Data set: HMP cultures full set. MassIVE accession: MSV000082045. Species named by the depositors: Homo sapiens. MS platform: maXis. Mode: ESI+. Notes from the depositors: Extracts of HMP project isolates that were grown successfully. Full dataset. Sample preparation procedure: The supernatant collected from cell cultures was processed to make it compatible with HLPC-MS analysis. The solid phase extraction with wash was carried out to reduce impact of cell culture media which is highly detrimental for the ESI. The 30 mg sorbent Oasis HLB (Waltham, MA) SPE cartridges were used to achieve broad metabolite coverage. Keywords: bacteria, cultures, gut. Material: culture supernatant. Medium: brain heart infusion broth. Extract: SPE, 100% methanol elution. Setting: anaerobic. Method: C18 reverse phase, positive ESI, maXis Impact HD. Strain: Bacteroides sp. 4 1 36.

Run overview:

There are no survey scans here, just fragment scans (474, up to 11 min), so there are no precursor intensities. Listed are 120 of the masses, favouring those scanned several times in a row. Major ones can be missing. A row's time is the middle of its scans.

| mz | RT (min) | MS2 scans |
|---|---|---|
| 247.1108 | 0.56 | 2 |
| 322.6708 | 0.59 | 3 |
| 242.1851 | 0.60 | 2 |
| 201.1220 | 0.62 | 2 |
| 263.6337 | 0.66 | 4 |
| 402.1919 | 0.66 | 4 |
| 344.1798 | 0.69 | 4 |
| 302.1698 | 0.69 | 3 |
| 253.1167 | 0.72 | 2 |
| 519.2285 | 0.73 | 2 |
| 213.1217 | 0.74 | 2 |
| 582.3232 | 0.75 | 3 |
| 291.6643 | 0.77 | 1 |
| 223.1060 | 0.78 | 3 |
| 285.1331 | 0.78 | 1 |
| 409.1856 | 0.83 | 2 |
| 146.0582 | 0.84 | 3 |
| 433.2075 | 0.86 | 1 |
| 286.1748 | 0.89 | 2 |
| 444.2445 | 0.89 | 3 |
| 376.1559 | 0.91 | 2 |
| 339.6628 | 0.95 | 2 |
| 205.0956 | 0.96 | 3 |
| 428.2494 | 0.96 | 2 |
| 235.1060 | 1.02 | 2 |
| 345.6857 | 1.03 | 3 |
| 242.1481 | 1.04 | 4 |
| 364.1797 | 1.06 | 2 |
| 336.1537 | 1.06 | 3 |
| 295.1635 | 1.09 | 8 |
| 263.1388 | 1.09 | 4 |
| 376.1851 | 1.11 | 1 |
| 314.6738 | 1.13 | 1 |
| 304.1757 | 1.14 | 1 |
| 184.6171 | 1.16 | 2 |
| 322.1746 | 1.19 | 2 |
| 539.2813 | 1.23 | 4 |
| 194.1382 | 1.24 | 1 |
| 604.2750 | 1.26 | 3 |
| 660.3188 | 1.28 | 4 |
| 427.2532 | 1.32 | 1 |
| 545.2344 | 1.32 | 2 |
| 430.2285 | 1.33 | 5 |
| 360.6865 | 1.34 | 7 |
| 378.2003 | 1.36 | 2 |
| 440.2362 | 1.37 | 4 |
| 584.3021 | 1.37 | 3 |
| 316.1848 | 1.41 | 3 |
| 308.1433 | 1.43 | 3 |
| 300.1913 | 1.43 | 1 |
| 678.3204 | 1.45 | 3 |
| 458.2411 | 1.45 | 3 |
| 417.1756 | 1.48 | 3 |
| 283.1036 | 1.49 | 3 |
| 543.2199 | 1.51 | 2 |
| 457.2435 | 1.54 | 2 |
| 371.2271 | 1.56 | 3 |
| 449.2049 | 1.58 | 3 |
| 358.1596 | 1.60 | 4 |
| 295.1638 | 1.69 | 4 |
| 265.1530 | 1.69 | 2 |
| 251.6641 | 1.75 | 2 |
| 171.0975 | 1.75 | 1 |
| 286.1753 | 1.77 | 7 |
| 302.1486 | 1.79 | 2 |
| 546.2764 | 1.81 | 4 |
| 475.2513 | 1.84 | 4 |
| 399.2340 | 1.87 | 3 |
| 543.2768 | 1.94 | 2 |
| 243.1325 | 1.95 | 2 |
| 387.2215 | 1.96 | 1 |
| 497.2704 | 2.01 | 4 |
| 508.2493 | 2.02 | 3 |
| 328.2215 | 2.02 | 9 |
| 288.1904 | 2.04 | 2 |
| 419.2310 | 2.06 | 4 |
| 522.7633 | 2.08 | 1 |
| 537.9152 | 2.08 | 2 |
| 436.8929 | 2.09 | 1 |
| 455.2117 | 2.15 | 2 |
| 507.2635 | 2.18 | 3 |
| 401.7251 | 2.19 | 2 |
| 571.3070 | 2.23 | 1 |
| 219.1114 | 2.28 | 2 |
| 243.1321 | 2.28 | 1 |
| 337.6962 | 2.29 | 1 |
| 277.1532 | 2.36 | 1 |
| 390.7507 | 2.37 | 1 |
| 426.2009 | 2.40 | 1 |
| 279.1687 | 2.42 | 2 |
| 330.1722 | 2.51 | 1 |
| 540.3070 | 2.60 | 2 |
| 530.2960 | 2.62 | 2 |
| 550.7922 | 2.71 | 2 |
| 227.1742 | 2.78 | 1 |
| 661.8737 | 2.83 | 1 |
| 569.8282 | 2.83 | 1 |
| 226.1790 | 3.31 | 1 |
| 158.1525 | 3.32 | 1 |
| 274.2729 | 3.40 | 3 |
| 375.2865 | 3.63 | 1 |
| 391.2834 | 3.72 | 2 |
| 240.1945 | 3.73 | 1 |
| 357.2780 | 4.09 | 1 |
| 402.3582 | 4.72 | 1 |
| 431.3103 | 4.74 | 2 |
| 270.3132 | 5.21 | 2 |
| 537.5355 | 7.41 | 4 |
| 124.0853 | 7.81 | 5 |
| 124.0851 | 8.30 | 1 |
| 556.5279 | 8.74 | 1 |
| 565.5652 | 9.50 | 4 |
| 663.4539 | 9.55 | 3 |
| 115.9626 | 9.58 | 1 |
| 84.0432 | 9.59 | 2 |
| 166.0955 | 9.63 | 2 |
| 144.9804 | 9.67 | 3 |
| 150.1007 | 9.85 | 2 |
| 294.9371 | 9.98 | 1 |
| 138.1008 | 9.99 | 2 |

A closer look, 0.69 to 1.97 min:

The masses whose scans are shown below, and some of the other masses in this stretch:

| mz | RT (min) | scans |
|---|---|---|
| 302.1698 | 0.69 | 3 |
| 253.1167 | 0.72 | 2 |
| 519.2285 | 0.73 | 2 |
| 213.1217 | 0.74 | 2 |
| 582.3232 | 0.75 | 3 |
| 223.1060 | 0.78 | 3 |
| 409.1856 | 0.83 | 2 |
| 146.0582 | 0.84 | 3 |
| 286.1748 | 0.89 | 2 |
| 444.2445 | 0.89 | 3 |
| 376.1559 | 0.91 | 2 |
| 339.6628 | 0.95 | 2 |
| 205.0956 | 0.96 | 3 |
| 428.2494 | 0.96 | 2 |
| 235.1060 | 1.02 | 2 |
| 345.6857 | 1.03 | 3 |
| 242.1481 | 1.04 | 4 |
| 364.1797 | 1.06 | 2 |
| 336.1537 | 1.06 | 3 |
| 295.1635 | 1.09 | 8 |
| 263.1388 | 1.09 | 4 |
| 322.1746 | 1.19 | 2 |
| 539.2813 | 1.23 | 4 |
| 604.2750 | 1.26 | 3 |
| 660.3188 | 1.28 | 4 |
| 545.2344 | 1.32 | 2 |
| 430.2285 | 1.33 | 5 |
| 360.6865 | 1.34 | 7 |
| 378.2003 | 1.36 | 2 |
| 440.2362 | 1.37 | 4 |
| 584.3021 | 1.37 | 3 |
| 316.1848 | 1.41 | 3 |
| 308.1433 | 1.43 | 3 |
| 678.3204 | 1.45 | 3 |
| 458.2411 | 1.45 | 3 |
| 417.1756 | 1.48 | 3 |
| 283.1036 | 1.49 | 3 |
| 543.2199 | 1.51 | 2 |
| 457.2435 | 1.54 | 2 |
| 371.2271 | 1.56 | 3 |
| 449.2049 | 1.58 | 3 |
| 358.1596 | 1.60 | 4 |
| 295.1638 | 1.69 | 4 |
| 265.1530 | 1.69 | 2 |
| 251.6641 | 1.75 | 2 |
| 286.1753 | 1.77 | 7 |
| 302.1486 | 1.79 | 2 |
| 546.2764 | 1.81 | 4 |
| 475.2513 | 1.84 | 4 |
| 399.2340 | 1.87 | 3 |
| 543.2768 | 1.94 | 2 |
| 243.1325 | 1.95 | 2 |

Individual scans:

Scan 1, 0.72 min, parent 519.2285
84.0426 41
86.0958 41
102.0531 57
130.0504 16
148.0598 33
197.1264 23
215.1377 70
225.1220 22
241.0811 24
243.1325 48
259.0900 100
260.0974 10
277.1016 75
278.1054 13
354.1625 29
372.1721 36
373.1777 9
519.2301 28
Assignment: C21H35N4O11+; most likely C21H34N4O11 as [M+H]+. No structure assigned.
Ranked candidates for C21H34N4O11 [M+H]+: CC(C)CC(NC(=O)C(N)CCC(=O)O)C(=O)NC(CCC(=O)O)C(=O)NC(CCC(=O)O)C(=O)O (in silico) (0.15); something else (0.85)
Peak formulas, by exact mass: 519.2301 precursor; 277.1016 C10H17N2O7+; 260.0974 C7H18NO9+; 259.0900 C10H15N2O6+; 243.1325 C11H19N2O4+; 241.0811 C10H13N2O5+; 225.1220 C11H17N2O3+; 215.1377 C10H19N2O3+; 197.1264 C10H17N2O2+; 148.0598 C5H10NO4+; 130.0504 C5H8NO3+; 86.0958 C5H12N+

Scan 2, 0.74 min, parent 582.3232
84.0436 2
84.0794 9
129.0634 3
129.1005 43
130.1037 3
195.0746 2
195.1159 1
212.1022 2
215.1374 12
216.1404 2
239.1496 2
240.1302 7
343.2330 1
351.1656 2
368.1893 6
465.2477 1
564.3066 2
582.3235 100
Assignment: C26H44N7O8+; most likely C26H43N7O8 as [M+H]+. No structure assigned. Class: Polypeptides.
Peak formulas, by exact mass: 582.3235 precursor; 240.1302 C6H18N5O5+; 215.1374 C10H19N2O3+; 84.0794 C5H10N+; 84.0436 C4H6NO+

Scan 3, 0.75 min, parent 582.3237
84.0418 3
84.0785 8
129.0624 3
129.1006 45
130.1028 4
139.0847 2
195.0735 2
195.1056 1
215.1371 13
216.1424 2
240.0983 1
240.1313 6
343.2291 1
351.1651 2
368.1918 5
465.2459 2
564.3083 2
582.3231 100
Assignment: C26H44N7O8+; most likely C26H43N7O8 as [M+H]+. No structure assigned. Class: Polypeptides.
Peak formulas, by exact mass: 582.3231 precursor; 368.1918 C16H26N5O5+

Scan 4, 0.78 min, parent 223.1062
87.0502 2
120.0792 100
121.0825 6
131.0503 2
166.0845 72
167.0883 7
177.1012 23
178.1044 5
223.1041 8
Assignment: C11H14N2O3, seen as [M+H]+. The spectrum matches Glycyl-L-phenylalanine, NCC(=O)NC(Cc1ccccc1)C(=O)O (MSI level 2). Compound class: Organic acids and derivatives / Carboxylic acids and derivatives.
Peak formulas, by exact mass: 177.1012 C10H13N2O+; 166.0845 C9H12NO2+ from *NC(Cc1ccccc1)C(=O)O; 120.0792 C8H10N+ phenylalanine immonium

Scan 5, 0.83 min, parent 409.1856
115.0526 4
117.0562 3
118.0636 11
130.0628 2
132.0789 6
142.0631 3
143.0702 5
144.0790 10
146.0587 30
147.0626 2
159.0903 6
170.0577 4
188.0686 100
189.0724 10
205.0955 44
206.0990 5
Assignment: Ion formula C22H25N4O4+; adduct and structure open. Class: Indoles and derivatives.
Peak formulas, by exact mass: 205.0955 C11H13N2O2+; 159.0903 C10H11N2+; 146.0587 C9H8NO+; 143.0702 C7H11O3+; 118.0636 C8H8N+

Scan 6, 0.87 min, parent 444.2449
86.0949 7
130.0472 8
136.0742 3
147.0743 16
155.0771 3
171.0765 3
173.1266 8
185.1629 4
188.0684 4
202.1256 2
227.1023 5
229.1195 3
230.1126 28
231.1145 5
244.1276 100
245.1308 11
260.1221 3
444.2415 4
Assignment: C19H34N5O7+; most likely C19H33N5O7 as [M+H]+. No structure assigned.
Ranked candidates for C19H33N5O7 [M+H]+: CCC(C)C(NC(=O)C(N)CO)C(=O)N1CCCC1C(=O)NC(CCC(N)=O)C(=O)O (in silico) (0.09); CC(C)CC(NC(=O)C(N)CO)C(=O)N1CCCC1C(=O)NC(CCC(N)=O)C(=O)O (in silico) (0.06); something else (0.85)
Peak formulas, by exact mass: 444.2415 precursor; 244.1276 C10H18N3O4+; 230.1126 C9H16N3O4+; 227.1023 C10H15N2O4+; 86.0949 C5H12N+

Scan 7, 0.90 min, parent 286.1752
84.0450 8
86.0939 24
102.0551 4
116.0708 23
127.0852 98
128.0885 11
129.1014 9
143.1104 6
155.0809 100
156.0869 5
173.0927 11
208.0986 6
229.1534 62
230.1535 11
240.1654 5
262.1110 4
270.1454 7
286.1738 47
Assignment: C13H24N3O4+; most likely C13H23N3O4 as [M+H]+. No structure assigned. Class: Polypeptides.
Ranked candidates for C13H23N3O4 [M+H]+: Gly-Pro-Leu, CC(C)CC(NC(=O)C1CCCN1C(=O)CN)C(=O)O (0.23); Gly-Pro-Ile, CCC(C)C(NC(=O)C1CCCN1C(=O)CN)C(=O)O (0.22); something else (0.55)
Peak formulas, by exact mass: 286.1738 precursor; 270.1454 C12H20N3O4+; 229.1534 C11H21N2O3+; 173.0927 C7H13N2O3+; 155.0809 C7H11N2O2+; 129.1014 C6H13N2O+; 127.0852 C6H11N2O+; 116.0708 C5H10NO2+; 102.0551 C4H8NO2+; 84.0450 C4H6NO+

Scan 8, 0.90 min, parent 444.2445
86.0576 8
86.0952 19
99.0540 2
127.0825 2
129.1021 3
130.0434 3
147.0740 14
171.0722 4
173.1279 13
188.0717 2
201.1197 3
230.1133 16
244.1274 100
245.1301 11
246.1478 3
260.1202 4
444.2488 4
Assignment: C19H34N5O7+; most likely C19H33N5O7 as [M+H]+. No structure assigned.
Ranked candidates for C19H33N5O7 [M+H]+: CCC(C)C(NC(=O)C(N)CO)C(=O)N1CCCC1C(=O)NC(CCC(N)=O)C(=O)O (in silico) (0.09); CC(C)CC(NC(=O)C(N)CO)C(=O)N1CCCC1C(=O)NC(CCC(N)=O)C(=O)O (in silico) (0.06); something else (0.85)
Peak formulas, by exact mass: 444.2488 precursor; 244.1274 C10H18N3O4+; 230.1133 C9H16N3O4+; 173.1279 C8H17N2O2+; 86.0952 C5H12N+

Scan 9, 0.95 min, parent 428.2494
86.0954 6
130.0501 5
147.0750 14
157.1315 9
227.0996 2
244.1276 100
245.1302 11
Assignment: C19H34N5O6+; most likely C19H33N5O6 as [M+H]+. No structure assigned. Class: Polypeptides.
Ranked candidates for C19H33N5O6 [M+H]+: CCC(C)C(NC(=O)C(C)N)C(=O)N1CCCC1C(=O)NC(CCC(N)=O)C(=O)O (in silico) (0.14); CC(C)CC(NC(=O)C(C)N)C(=O)N1CCCC1C(=O)NC(CCC(N)=O)C(=O)O (in silico) (0.09); something else (0.77)
Peak formulas, by exact mass: 244.1276 C10H18N3O4+; 130.0501 C5H8NO3+; 86.0954 C5H12N+

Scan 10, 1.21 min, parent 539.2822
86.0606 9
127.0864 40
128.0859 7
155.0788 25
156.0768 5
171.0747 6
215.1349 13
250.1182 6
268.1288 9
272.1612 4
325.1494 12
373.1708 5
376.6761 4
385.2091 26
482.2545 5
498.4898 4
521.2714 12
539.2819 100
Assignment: C24H39N6O8+; most likely C24H38N6O8 as [M+H]+. No structure assigned. Class: Polypeptides.
Ranked candidates for C24H38N6O8 [M+H]+: CC(C)C(NC(=O)C1CCCN1C(=O)CNC(=O)C1CC(O)CN1C(=O)C1CCCN1C(=O)CN)C(=O)O (in silico) (0.20); something else (0.80)
Peak formulas, by exact mass: 539.2819 precursor; 521.2714 C24H37N6O7+; 373.1708 C15H25N4O7+; 325.1494 C14H21N4O5+; 268.1288 C12H18N3O4+; 250.1182 C12H16N3O3+; 156.0768 C6H10N3O2+; 155.0788 C5H9N5O+•; 127.0864 C6H11N2O+; 86.0606 C4H8NO+

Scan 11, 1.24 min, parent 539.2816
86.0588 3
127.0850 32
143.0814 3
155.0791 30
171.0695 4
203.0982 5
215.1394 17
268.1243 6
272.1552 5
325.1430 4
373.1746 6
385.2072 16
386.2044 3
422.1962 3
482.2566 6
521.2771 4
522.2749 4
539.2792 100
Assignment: C24H39N6O8+; most likely C24H38N6O8 as [M+H]+. No structure assigned. Class: Polypeptides.
Ranked candidates for C24H38N6O8 [M+H]+: CC(C)C(NC(=O)C1CCCN1C(=O)CNC(=O)C1CC(O)CN1C(=O)C1CCCN1C(=O)CN)C(=O)O (in silico) (0.21); something else (0.79)
Peak formulas, by exact mass: 539.2792 precursor; 522.2749 C24H38N6O7+•; 482.2566 C22H36N5O7+; 385.2072 C17H29N4O6+; 373.1746 C20H25N2O5+; 272.1552 C7H22N5O6+; 268.1243 C7H18N5O6+; 215.1394 C10H19N2O3+; 155.0791 C5H9N5O+•; 143.0814 C6H11N2O2+; 86.0588 C4H8NO+

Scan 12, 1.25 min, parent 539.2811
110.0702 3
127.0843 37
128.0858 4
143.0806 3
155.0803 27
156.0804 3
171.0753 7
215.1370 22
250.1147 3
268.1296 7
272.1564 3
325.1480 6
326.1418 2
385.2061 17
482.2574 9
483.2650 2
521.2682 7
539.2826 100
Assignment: C24H39N6O8+; most likely C24H38N6O8 as [M+H]+. No structure assigned. Class: Polypeptides.
Ranked candidates for C24H38N6O8 [M+H]+: CC(C)C(NC(=O)C1CCCN1C(=O)CNC(=O)C1CC(O)CN1C(=O)C1CCCN1C(=O)CN)C(=O)O (in silico) (0.21); something else (0.79)
Peak formulas, by exact mass: 539.2826 precursor; 521.2682 C24H37N6O7+; 482.2574 C22H36N5O7+; 385.2061 C17H29N4O6+; 272.1564 C7H22N5O6+; 268.1296 C12H18N3O4+; 250.1147 C7H16N5O5+; 171.0753 C7H11N2O3+; 156.0804 C11H10N+; 155.0803 C7H11N2O2+; 143.0806 C6H11N2O2+; 110.0702 C5H8N3+

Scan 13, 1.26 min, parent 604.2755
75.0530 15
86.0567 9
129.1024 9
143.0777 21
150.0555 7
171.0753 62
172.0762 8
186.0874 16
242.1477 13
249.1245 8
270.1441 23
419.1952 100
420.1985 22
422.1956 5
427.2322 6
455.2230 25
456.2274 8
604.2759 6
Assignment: C24H42N7O9S+; most likely C24H41N7O9S as [M+H]+. No structure assigned.
Ranked candidates for C24H41N7O9S [M+H]+: CSCCC(NC(=O)C(NC(=O)CNC(=O)C1CC(O)CN1C(=O)C(CCC(N)=O)NC(=O)CN)C(C)C)C(=O)O (in silico) (0.17); something else (0.83)
Peak formulas, by exact mass: 604.2759 precursor; 419.1952 C17H31N4O6S+; 186.0874 C7H12N3O3+; 171.0753 C7H11N2O3+; 129.1024 C6H13N2O+

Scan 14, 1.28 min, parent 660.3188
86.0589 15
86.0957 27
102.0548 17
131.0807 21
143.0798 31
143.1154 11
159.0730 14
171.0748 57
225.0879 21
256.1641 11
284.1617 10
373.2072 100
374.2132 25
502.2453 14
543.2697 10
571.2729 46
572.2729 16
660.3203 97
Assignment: C27H46N7O12+; most likely C27H45N7O12 as [M+H]+. No structure assigned.
Peak formulas, by exact mass: 660.3203 precursor; 571.2729 C24H39N6O10+; 256.1641 C12H22N3O3+; 131.0807 C5H11N2O2+; 102.0548 C4H8NO2+; 86.0957 C5H12N+; 86.0589 C4H8NO+

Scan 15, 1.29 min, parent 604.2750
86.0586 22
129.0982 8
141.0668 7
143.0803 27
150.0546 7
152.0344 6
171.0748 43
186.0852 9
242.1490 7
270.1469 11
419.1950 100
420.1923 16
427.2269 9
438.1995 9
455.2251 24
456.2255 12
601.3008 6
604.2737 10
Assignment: C24H42N7O9S+; most likely C24H41N7O9S as [M+H]+. No structure assigned. Class: Carboxylic acids and derivatives.
Ranked candidates for C24H41N7O9S [M+H]+: CSCCC(NC(=O)C(NC(=O)CNC(=O)C1CC(O)CN1C(=O)C(CCC(N)=O)NC(=O)CN)C(C)C)C(=O)O (in silico) (0.17); something else (0.83)
Peak formulas, by exact mass: 604.2737 precursor; 419.1950 C17H31N4O6S+; 242.1490 C11H20N3O3+; 152.0344 C7H6NO3+; 143.0803 C6H11N2O2+

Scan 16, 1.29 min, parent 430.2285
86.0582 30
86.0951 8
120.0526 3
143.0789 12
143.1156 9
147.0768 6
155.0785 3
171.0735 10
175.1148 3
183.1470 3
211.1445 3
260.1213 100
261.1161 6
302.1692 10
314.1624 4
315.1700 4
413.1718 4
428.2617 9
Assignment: C18H32N5O7+; most likely C18H31N5O7 as [M+H]+. No structure assigned. Class: Carboxylic acids and derivatives.
Ranked candidates for C18H31N5O7 [M+H]+: CC(C)CC(NC(=O)CN)C(=O)N1CC(O)CC1C(=O)NCC(=O)NC(C)C(=O)O (in silico) (0.08); CCC(C)C(NC(=O)CN)C(=O)N1CC(O)CC1C(=O)NCC(=O)NC(C)C(=O)O (in silico) (0.03); something else (0.89)
Peak formulas, by exact mass: 302.1692 C13H24N3O5+; 171.0735 C5H9N5O2+•; 147.0768 C5H11N2O3+; 86.0951 C5H12N+

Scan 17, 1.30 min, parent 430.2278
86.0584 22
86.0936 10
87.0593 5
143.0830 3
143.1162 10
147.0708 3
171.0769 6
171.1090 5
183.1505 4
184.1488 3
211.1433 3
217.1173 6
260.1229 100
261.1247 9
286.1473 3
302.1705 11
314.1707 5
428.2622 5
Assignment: C18H32N5O7+; most likely C18H31N5O7 as [M+H]+. No structure assigned. Class: Carboxylic acids and derivatives.
Peak formulas, by exact mass: 314.1707 C14H24N3O5+; 302.1705 C13H24N3O5+; 260.1229 C10H18N3O5+; 217.1173 C9H17N2O4+; 171.0769 C7H11N2O3+

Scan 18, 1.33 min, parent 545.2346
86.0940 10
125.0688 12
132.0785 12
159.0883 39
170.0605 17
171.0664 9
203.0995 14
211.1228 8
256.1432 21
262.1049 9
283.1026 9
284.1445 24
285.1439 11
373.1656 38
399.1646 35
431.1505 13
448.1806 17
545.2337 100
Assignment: C25H33N6O8+; most likely C25H32N6O8 as [M+H]+. No structure assigned.
Ranked candidates for C25H32N6O8 [M+H]+: NC(=O)CCC(NC(=O)C(CC(=O)O)NC(=O)C(Cc1c[nH]c2ccccc12)NC(=O)C1CCCN1)C(=O)O (in silico) (0.21); something else (0.79)
Peak formulas, by exact mass: 545.2337 precursor; 448.1806 C20H26N5O7+; 399.1646 C20H23N4O5+; 283.1026 C11H15N4O5+; 256.1432 C15H18N3O+; 211.1228 C14H15N2+; 171.0664 C9H7N4+; 170.0605 C11H8NO+

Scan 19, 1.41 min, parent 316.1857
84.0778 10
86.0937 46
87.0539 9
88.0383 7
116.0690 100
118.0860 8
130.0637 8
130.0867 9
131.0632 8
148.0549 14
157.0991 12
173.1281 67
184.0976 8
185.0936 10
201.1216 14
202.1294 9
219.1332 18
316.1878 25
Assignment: C14H26N3O5+; most likely C14H25N3O5 as [M+H]+. No structure assigned.
Ranked candidates for C14H25N3O5 [M+H]+: Leu-Ser-Pro, CC(C)CC(N)C(=O)NC(CO)C(=O)N1CCCC1C(=O)O (0.07); Ser-Ile-Pro, CCC(C)C(NC(=O)C(N)CO)C(=O)N1CCCC1C(=O)O (0.06); Ser-Leu-Pro, CC(C)CC(NC(=O)C(N)CO)C(=O)N1CCCC1C(=O)O (0.06); something else (0.81)
Peak formulas, by exact mass: 316.1878 precursor; 219.1332 C9H19N2O4+; 201.1216 C9H17N2O3+; 185.0936 C11H11N3+•; 184.0976 C9H14NO3+; 173.1281 C8H17N2O2+; 130.0867 C6H12NO2+; 130.0637 C9H8N+; 118.0860 C5H12NO2+; 116.0690 C5H10NO2+; 88.0383 C3H6NO2+; 87.0539 C3H7N2O+

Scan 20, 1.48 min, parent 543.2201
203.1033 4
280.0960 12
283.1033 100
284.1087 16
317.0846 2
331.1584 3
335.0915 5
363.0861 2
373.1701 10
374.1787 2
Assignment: Ion formula C28H32N4NaO6+; adduct and structure open. Class: Carboxylic acids and derivatives.
Peak formulas, by exact mass: 280.0960 C17H14NO3+

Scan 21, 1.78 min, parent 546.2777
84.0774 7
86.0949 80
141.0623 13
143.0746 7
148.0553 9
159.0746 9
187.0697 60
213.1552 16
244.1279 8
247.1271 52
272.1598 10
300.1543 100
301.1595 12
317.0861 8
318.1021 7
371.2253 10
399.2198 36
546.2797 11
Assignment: C23H40N5O10+; most likely C23H39N5O10 as [M+H]+. No structure assigned.
Peak formulas, by exact mass: 546.2797 precursor; 318.1021 C10H16N5O7+; 317.0861 C13H17O9+; 300.1543 C13H22N3O5+; 272.1598 C12H22N3O4+; 247.1271 C10H19N2O5+; 244.1279 C10H18N3O4+

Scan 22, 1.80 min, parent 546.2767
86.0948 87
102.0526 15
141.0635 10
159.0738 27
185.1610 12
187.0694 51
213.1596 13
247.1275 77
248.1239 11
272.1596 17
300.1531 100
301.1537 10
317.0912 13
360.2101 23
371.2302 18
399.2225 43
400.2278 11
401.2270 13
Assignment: C23H40N5O10+; most likely C23H39N5O10 as [M+H]+. No structure assigned.
Peak formulas, by exact mass: 317.0912 C7H17N4O10+; 300.1531 C13H22N3O5+; 272.1596 C12H22N3O4+; 248.1239 C9H18N3O5+; 247.1275 C10H19N2O5+; 213.1596 C11H21N2O2+

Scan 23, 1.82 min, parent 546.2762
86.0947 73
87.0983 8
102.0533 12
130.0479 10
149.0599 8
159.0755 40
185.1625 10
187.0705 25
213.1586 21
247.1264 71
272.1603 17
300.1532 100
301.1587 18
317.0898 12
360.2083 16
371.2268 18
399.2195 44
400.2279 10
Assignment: C23H40N5O10+; most likely C23H39N5O10 as [M+H]+. No structure assigned.
Peak formulas, by exact mass: 400.2279 C15H34N3O9+; 360.2083 C11H30N5O8+; 300.1532 C13H22N3O5+; 272.1603 C12H22N3O4+; 213.1586 C11H21N2O2+; 187.0705 C7H11N2O4+; 159.0755 C6H11N2O3+; 149.0599 C9H9O2+

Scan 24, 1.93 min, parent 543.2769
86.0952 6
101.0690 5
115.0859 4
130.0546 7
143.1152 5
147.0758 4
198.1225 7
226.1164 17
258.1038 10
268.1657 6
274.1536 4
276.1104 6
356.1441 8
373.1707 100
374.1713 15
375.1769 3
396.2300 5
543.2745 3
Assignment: C23H39N6O9+; most likely C23H38N6O9 as [M+H]+. No structure assigned.
Ranked candidates for C23H38N6O9 [M+H]+: CCC(C)C(NC(=O)CN)C(=O)N1CCCC1C(=O)NC(CCC(N)=O)C(=O)NC(CCC(=O)O)C(=O)O (in silico) (0.12); CC(C)CC(NC(=O)CN)C(=O)N1CCCC1C(=O)NC(CCC(N)=O)C(=O)NC(CCC(=O)O)C(=O)O (in silico) (0.09); something else (0.79)
Peak formulas, by exact mass: 543.2745 precursor; 396.2300 C16H34N3O8+; 373.1707 C15H25N4O7+; 356.1441 C15H22N3O7+; 268.1657 C13H22N3O3+; 198.1225 C9H16N3O2+; 147.0758 C5H11N2O3+; 86.0952 C5H12N+

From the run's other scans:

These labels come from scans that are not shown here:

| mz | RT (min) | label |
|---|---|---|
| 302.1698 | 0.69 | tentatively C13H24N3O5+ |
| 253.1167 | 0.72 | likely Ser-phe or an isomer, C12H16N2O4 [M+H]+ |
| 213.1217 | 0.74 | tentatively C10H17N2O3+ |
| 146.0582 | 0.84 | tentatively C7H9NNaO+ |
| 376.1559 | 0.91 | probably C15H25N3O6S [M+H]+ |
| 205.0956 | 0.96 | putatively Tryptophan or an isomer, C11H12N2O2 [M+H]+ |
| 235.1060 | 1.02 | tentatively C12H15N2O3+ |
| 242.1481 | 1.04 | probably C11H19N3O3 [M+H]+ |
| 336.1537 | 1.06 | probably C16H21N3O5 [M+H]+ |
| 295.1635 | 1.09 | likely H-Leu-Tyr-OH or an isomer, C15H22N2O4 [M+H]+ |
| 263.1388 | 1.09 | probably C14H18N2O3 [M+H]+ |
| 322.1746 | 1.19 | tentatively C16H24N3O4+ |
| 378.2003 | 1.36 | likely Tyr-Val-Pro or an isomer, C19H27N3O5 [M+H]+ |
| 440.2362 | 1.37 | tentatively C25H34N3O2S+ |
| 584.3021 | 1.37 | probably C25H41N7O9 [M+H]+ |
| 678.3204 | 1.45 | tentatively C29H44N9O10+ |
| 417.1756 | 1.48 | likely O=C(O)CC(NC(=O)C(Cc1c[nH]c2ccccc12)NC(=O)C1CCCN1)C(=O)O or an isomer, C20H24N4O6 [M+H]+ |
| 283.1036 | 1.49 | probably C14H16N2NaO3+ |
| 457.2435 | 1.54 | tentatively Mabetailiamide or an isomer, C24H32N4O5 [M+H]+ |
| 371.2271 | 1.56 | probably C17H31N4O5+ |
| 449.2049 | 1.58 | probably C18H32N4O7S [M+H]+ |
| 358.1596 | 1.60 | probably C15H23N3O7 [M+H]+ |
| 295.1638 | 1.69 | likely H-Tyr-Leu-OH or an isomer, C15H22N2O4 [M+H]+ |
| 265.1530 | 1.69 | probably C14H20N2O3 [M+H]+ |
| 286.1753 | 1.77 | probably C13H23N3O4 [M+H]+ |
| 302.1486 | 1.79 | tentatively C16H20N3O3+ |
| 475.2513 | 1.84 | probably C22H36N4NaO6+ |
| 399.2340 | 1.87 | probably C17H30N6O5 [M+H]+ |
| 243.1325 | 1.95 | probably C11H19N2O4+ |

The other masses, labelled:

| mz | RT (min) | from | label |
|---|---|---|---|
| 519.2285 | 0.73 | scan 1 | probably C21H34N4O11 [M+H]+ |
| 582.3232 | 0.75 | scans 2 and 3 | probably C26H43N7O8 [M+H]+ |
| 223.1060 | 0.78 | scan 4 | putatively Glycyl-L-phenylalanine, C11H14N2O3 [M+H]+ |
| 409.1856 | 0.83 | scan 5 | C22H25N4O4+ |
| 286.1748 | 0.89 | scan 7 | probably C13H23N3O4 [M+H]+ |
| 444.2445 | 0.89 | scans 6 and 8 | probably C19H33N5O7 [M+H]+ |
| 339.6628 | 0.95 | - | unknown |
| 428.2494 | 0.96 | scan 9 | probably C19H33N5O6 [M+H]+ |
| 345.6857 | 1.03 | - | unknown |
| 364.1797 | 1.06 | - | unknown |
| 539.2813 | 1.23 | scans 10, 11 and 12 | probably C24H38N6O8 [M+H]+ |
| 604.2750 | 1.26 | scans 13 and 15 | probably C24H41N7O9S [M+H]+ |
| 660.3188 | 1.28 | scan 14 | probably C27H45N7O12 [M+H]+ |
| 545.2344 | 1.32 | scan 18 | probably C25H32N6O8 [M+H]+ |
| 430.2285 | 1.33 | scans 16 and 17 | probably C18H31N5O7 [M+H]+ |
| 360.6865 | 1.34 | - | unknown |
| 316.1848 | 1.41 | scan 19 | probably C14H25N3O5 [M+H]+ |
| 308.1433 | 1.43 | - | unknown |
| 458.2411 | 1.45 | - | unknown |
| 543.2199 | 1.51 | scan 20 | C28H32N4NaO6+ |
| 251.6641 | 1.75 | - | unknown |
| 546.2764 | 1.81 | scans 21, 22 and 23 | probably C23H39N5O10 [M+H]+ |
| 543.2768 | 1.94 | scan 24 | probably C23H38N6O9 [M+H]+ |